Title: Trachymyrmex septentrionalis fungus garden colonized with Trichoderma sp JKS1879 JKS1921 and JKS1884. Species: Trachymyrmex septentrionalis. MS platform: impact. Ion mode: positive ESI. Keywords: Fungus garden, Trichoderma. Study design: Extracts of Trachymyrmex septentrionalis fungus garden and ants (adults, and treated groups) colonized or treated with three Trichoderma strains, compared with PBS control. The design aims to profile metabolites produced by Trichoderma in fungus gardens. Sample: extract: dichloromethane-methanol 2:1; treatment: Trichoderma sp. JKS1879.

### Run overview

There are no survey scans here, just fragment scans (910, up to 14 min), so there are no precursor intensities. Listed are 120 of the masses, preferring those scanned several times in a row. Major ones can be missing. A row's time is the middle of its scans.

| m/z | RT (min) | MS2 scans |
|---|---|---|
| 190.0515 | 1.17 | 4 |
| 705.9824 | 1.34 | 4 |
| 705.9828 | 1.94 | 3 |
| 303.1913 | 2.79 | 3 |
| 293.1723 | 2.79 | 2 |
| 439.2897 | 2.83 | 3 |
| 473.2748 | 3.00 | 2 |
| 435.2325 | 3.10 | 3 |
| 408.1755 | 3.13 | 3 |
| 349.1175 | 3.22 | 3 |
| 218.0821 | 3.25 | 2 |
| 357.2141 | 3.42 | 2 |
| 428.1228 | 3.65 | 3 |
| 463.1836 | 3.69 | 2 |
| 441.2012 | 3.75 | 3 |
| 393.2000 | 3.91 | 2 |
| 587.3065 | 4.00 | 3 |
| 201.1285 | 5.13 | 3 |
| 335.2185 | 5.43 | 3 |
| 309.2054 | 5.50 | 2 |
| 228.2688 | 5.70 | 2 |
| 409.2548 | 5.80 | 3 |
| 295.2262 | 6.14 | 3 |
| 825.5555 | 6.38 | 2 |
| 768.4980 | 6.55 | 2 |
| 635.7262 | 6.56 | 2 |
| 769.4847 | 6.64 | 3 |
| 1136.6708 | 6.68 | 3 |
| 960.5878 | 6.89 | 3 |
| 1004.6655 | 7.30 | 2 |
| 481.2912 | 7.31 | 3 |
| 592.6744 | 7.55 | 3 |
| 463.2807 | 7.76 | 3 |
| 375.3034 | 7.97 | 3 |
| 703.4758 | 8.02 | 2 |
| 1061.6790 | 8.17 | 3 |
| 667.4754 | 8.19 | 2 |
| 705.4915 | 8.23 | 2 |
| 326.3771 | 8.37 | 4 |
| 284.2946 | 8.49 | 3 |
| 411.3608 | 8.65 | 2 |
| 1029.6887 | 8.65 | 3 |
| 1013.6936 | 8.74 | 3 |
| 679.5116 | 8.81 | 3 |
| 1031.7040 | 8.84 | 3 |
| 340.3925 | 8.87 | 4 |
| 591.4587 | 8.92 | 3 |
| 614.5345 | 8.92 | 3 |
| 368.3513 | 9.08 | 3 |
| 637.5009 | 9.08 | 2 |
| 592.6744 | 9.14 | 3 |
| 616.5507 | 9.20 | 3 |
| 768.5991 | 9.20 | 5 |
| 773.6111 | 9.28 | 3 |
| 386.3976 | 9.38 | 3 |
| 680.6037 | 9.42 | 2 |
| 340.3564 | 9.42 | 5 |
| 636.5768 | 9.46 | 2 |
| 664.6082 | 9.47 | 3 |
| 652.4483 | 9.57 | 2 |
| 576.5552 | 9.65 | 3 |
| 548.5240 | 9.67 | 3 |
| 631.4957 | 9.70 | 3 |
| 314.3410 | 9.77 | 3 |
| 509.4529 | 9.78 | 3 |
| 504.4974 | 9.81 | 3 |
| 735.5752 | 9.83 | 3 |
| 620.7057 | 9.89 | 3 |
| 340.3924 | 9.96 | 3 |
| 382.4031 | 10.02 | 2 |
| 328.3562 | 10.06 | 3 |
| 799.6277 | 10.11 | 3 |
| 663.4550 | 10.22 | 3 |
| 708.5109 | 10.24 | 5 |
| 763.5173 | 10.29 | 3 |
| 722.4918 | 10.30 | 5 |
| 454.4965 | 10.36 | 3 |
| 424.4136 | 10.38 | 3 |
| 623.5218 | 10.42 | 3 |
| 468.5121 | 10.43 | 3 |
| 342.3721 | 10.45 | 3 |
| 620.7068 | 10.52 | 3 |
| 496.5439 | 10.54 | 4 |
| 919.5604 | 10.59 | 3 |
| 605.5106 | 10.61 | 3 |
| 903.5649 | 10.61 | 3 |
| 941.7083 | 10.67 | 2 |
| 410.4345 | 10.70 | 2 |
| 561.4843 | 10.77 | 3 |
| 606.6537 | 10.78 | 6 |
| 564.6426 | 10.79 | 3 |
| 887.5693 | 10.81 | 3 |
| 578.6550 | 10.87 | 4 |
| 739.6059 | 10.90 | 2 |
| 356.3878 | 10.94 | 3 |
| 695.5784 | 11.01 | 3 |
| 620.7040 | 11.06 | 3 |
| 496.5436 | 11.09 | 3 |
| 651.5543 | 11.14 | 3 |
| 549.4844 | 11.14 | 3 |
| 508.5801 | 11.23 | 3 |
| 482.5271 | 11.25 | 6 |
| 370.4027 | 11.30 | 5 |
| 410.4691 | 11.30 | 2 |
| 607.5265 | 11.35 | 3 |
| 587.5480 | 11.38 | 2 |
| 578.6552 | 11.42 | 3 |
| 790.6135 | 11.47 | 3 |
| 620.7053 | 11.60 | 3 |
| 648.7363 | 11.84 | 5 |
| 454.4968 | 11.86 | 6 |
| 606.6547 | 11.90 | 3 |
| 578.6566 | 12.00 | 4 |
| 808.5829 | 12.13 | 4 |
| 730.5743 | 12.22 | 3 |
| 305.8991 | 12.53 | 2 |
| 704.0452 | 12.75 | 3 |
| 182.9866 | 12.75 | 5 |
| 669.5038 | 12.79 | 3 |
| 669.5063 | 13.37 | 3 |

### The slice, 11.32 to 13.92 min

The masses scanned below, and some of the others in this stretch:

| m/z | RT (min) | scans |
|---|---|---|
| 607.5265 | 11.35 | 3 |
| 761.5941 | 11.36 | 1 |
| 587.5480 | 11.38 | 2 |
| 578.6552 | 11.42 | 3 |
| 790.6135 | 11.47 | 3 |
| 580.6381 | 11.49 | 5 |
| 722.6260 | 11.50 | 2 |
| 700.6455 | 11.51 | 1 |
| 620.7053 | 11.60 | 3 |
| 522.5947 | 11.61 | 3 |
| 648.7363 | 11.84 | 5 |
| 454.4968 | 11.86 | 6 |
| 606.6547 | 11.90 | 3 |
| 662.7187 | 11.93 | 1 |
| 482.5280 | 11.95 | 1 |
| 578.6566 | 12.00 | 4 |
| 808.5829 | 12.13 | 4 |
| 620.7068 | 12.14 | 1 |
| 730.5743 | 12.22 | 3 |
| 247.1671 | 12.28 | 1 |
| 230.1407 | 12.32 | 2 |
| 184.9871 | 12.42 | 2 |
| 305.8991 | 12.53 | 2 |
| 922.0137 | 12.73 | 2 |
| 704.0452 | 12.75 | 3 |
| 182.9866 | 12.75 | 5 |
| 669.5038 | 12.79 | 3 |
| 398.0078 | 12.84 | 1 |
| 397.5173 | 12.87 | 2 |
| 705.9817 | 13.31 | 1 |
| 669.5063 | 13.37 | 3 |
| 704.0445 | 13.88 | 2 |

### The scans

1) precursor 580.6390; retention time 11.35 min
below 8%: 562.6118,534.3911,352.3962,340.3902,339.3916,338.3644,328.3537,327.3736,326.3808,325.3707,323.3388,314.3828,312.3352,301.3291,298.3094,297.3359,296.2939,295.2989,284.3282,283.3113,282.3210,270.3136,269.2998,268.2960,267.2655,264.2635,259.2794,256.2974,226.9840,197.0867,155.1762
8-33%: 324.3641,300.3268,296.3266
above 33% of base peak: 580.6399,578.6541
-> Best ion formula, uncertain: C39H82NO+. This scan alone may not settle the call. Some main peaks are unassigned, so the spectrum may be mixed.

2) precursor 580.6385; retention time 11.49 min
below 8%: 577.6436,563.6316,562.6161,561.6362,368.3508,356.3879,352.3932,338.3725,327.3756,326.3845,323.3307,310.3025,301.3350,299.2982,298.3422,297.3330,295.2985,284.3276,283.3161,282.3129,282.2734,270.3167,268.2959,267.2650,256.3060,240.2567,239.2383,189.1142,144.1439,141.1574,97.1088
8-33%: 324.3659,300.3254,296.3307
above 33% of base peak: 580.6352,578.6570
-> Best ion formula, uncertain: C39H82NO+. This scan alone may not settle the call.

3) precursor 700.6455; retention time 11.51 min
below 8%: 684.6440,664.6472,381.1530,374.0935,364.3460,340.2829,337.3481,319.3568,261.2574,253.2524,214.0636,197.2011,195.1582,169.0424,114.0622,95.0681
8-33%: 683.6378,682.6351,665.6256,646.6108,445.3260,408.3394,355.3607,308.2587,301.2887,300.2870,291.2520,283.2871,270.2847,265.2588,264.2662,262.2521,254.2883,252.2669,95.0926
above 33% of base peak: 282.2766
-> The ion is C42H86NO6+.

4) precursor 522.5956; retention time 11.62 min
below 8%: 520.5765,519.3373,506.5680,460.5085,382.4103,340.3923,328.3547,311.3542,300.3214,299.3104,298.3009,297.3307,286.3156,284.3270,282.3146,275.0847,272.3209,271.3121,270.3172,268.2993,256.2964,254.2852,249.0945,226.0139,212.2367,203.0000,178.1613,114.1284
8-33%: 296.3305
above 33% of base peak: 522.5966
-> The ion is C36H76N+. Confidence 0.93. Class: Organonitrogen compounds.
Peak assignments:
  m/z 114.1284 C7H16N+
  m/z 254.2852 C17H36N+
  m/z 268.2993 C18H38N+
  m/z 270.3172 C18H40N+
  m/z 296.3305 C20H42N+
  m/z 506.5680 C35H72N+ loss of CH4
  m/z 522.5966 precursor

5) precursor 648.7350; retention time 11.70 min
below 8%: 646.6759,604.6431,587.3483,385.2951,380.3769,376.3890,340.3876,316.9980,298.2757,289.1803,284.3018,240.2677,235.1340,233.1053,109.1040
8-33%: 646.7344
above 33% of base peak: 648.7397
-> Best ion formula, uncertain: C45H94N+. This scan alone may not settle the call.

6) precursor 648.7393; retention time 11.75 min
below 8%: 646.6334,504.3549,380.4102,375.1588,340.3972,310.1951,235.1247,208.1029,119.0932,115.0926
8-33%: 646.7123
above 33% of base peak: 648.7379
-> Best ion formula, uncertain: C45H94N+. This scan alone may not settle the call.

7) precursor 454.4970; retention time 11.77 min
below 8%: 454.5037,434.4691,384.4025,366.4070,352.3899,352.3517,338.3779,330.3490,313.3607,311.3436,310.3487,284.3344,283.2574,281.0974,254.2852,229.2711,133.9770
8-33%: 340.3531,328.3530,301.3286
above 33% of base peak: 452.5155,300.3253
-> Best ion formula, uncertain: C30H64NO+. This scan alone may not settle the call.

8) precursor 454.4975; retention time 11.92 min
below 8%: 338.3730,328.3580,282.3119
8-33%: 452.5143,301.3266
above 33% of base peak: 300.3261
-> Best ion formula, uncertain: C30H64NO+. Confidence 0.81.
Peak assignments:
  m/z 300.3261 C19H42NO+

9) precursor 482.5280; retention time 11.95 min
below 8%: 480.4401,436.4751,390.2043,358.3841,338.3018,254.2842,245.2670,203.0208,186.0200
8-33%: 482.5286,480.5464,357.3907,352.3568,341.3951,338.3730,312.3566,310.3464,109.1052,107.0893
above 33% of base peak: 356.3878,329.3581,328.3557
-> The ion is C32H68NO+. This scan alone may not settle the call.

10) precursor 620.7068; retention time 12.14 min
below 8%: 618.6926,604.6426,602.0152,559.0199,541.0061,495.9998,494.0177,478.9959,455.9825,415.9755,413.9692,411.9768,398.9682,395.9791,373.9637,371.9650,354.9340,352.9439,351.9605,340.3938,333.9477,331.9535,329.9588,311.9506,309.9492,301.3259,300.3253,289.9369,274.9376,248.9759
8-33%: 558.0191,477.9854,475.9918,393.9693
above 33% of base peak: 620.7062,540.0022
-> Likely inorganic or metal-containing ion. Confidence 0.80.

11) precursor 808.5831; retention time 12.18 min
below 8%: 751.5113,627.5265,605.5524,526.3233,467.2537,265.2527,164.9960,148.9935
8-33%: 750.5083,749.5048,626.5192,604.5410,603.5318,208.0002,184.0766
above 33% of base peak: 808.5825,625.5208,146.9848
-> The ion is C44H84NNaO8P+. Confidence 0.95. Class: Glycerophospholipids.
Peak assignments:
  m/z 146.9848 C4H4O4P+
  m/z 184.0766 C12H10NO+
  m/z 467.2537 C23H41NaO6P+
  m/z 750.5083 C40H74NNaO8P+ loss of C4H10
  m/z 808.5825 precursor

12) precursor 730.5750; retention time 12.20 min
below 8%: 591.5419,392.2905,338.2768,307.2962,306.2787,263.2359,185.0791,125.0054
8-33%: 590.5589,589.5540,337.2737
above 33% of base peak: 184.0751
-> The ion is C41H81NO7P+. Confidence 0.99. Class: Glycerophospholipids.
Peak assignments:
  m/z 184.0751 C5H15NO4P+
  m/z 337.2737 C21H37O3+

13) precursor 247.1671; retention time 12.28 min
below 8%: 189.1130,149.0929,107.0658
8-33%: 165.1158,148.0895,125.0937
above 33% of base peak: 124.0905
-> Best ion formula, uncertain: C12H19N6+. This ion alone may not settle the call. Some main peaks are unassigned, so the spectrum may be mixed.

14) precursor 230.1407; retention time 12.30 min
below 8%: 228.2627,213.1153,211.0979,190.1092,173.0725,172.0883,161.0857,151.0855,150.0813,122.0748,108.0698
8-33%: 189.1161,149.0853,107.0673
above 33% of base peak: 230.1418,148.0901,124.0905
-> Best ion formula, uncertain: C12H16N5+. The call may need more than this one scan. Some main peaks are unassigned, so the spectrum may be mixed.

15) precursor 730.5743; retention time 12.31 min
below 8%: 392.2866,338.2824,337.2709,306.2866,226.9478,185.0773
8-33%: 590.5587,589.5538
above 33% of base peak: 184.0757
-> The ion is C41H81NO7P+. Confidence 0.99.

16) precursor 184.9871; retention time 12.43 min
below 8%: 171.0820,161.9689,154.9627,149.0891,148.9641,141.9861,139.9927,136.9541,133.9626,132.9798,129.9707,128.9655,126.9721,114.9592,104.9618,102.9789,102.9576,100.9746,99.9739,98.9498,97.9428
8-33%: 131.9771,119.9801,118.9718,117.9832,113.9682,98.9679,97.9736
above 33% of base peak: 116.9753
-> Likely inorganic or metal-containing ion. Confidence 0.80.

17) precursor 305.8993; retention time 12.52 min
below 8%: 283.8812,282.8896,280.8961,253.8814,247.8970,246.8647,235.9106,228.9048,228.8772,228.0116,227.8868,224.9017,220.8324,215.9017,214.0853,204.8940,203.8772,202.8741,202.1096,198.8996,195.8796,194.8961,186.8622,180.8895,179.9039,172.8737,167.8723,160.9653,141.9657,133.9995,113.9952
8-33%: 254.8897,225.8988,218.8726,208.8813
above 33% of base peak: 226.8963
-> Tentative formulas, best first: C7H5BrN3O2S2+ 0.13.

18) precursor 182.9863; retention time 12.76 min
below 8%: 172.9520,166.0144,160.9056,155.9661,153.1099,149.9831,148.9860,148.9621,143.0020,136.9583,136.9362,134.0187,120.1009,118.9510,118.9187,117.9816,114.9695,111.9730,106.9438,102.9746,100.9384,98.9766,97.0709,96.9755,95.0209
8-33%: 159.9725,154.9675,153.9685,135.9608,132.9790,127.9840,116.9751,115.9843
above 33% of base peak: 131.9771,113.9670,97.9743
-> Likely inorganic or metal-containing ion. Confidence 0.80.

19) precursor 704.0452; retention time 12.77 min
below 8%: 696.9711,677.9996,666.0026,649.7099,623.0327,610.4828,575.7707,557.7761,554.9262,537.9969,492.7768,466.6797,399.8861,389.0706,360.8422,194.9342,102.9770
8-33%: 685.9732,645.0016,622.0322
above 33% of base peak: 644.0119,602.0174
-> Formula C19H21ClF3N3O20 ([M+H]+), rings plus double bonds: 9. No structure assigned.
Peak assignments:
  m/z 102.9770 CH2ClF2O+
  m/z 645.0016 C18H17ClF3O20+ loss of CH5N3

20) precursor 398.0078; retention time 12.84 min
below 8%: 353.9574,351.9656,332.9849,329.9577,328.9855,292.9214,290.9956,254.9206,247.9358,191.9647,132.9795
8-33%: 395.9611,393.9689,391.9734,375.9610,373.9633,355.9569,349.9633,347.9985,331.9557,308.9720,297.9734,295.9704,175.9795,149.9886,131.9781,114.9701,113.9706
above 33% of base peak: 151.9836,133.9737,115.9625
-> Likely inorganic or metal-containing ion. Confidence 0.80.

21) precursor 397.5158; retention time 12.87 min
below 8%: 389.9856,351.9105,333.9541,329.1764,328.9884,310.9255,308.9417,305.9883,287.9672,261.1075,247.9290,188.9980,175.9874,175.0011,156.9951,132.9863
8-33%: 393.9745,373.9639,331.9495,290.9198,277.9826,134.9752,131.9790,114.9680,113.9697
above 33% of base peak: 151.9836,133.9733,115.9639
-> Likely inorganic or metal-containing ion. Confidence 0.80.

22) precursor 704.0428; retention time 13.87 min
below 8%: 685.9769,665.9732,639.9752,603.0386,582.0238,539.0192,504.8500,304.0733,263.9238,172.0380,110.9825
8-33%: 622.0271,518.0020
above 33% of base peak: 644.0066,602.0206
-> Formula C19H21ClF3N3O20 ([M+H]+), rings plus double bonds: 9. No structure assigned.
Peak assignments:
  m/z 110.9825 C3H2ClF2+
  m/z 644.0066 C16H17ClF2N3O20+ loss of C3H5F

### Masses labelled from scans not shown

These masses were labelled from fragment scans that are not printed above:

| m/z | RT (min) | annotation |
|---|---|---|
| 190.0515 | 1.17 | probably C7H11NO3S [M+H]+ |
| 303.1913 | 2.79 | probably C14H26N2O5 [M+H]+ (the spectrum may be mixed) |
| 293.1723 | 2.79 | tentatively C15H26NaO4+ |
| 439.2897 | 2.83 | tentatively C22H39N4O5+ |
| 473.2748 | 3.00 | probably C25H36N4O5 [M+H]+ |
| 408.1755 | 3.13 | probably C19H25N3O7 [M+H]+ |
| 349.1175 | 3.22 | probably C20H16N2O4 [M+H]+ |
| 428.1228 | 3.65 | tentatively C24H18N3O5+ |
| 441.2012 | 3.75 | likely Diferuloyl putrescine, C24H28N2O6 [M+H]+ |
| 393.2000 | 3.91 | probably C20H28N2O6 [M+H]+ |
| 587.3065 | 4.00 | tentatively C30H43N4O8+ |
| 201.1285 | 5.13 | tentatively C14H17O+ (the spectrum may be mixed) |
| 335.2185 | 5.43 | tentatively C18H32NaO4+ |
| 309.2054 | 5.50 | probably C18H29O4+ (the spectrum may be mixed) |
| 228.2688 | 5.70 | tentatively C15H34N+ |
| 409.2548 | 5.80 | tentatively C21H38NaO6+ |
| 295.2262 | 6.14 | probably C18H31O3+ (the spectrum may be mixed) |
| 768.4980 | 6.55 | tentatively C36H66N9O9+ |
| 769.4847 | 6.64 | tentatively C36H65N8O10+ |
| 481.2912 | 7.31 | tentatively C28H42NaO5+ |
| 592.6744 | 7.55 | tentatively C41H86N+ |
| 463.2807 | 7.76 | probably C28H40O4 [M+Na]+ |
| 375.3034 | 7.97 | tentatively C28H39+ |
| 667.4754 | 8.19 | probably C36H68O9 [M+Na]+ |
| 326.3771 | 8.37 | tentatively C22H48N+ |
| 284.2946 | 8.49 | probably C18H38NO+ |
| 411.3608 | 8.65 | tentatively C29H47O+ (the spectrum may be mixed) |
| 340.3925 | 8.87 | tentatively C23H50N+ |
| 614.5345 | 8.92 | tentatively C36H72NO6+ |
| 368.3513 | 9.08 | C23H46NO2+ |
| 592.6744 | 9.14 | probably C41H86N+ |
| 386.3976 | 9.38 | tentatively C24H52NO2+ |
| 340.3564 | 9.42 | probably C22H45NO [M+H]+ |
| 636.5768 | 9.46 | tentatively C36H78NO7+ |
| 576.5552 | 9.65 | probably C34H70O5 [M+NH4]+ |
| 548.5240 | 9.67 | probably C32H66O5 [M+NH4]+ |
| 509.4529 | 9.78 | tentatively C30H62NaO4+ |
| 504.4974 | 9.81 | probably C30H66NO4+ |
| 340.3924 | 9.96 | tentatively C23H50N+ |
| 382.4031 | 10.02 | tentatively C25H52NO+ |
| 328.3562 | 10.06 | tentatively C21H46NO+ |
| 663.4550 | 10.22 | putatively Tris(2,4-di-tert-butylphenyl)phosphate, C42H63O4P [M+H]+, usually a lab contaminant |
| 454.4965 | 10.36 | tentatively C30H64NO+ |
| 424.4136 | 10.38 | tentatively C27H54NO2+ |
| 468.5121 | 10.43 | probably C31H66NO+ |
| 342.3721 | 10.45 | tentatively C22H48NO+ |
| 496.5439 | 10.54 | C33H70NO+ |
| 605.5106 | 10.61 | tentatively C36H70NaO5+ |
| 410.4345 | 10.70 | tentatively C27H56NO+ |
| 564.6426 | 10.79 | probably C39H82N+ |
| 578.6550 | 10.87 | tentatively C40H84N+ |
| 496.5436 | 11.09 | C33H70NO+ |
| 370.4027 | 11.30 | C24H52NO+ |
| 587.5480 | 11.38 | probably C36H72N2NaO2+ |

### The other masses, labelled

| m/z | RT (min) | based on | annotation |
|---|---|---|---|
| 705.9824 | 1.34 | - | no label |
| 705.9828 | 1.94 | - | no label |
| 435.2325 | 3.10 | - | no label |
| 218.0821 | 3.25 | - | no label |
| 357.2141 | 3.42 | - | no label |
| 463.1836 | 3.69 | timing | probably [M+Na]+ of the molecule that gives 441.2012 (likely Diferuloyl putrescine) |
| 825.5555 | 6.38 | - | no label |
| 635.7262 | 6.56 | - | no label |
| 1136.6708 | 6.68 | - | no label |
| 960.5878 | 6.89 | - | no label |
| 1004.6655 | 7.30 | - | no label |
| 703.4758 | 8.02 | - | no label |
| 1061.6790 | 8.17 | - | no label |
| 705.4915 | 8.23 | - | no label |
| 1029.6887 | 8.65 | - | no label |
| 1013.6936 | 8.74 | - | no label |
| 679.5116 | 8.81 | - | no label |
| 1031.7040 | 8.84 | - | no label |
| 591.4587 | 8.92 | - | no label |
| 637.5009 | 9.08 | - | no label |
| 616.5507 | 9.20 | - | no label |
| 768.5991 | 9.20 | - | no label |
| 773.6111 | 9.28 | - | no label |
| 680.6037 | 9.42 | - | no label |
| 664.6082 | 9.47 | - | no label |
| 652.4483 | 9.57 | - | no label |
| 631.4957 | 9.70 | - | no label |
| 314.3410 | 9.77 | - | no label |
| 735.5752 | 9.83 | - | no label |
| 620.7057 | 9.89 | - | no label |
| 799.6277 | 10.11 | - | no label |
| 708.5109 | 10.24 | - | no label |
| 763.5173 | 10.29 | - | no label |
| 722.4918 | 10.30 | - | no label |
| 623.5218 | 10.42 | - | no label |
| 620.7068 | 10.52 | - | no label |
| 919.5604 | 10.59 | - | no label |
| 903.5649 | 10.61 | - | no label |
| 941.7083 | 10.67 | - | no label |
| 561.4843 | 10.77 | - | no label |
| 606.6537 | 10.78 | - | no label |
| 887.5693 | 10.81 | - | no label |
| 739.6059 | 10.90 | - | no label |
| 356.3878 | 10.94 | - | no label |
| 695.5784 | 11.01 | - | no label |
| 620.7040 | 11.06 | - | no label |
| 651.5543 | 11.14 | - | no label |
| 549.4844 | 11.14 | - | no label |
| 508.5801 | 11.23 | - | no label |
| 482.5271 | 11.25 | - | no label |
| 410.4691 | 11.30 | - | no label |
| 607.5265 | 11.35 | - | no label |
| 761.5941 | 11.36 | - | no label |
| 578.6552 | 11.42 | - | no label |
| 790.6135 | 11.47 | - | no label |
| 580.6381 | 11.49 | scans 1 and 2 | tentatively C39H82NO+ (the spectrum may be mixed) |
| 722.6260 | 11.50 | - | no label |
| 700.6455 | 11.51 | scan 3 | probably C42H86NO6+ |
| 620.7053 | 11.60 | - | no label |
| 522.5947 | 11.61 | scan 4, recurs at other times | C36H76N+ (perhaps background, or a peak's tail) |
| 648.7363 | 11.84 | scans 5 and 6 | tentatively C45H94N+ |
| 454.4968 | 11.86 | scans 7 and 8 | tentatively C30H64NO+ |
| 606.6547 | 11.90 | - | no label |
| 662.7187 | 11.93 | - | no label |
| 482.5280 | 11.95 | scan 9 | probably C32H68NO+ |
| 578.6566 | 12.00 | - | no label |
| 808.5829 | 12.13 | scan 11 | C44H84NNaO8P+ |
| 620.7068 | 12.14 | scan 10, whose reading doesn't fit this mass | no label |
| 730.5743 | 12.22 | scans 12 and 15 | C41H81NO7P+ |
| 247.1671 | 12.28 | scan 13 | tentatively C12H19N6+ (the spectrum may be mixed) |
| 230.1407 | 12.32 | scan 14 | tentatively C12H16N5+ (the spectrum may be mixed) |
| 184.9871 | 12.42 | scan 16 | probably an inorganic or metal-containing ion |
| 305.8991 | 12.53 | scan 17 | no label |
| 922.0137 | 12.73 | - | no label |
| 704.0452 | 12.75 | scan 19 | probably C19H21ClF3N3O20 [M+H]+ |
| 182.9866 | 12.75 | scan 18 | probably an inorganic or metal-containing ion |
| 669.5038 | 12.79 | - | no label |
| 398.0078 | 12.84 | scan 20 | probably an inorganic or metal-containing ion |
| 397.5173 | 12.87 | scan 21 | probably an inorganic or metal-containing ion |
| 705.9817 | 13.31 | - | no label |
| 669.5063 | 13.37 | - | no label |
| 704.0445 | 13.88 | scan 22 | probably C19H21ClF3N3O20 [M+H]+ |

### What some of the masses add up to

- At 3.75 min, 2 masses probably come from one molecule, likely Diferuloyl putrescine (C24H28N2O6): 441.2012 [M+H]+ and 463.1836 [M+Na]+.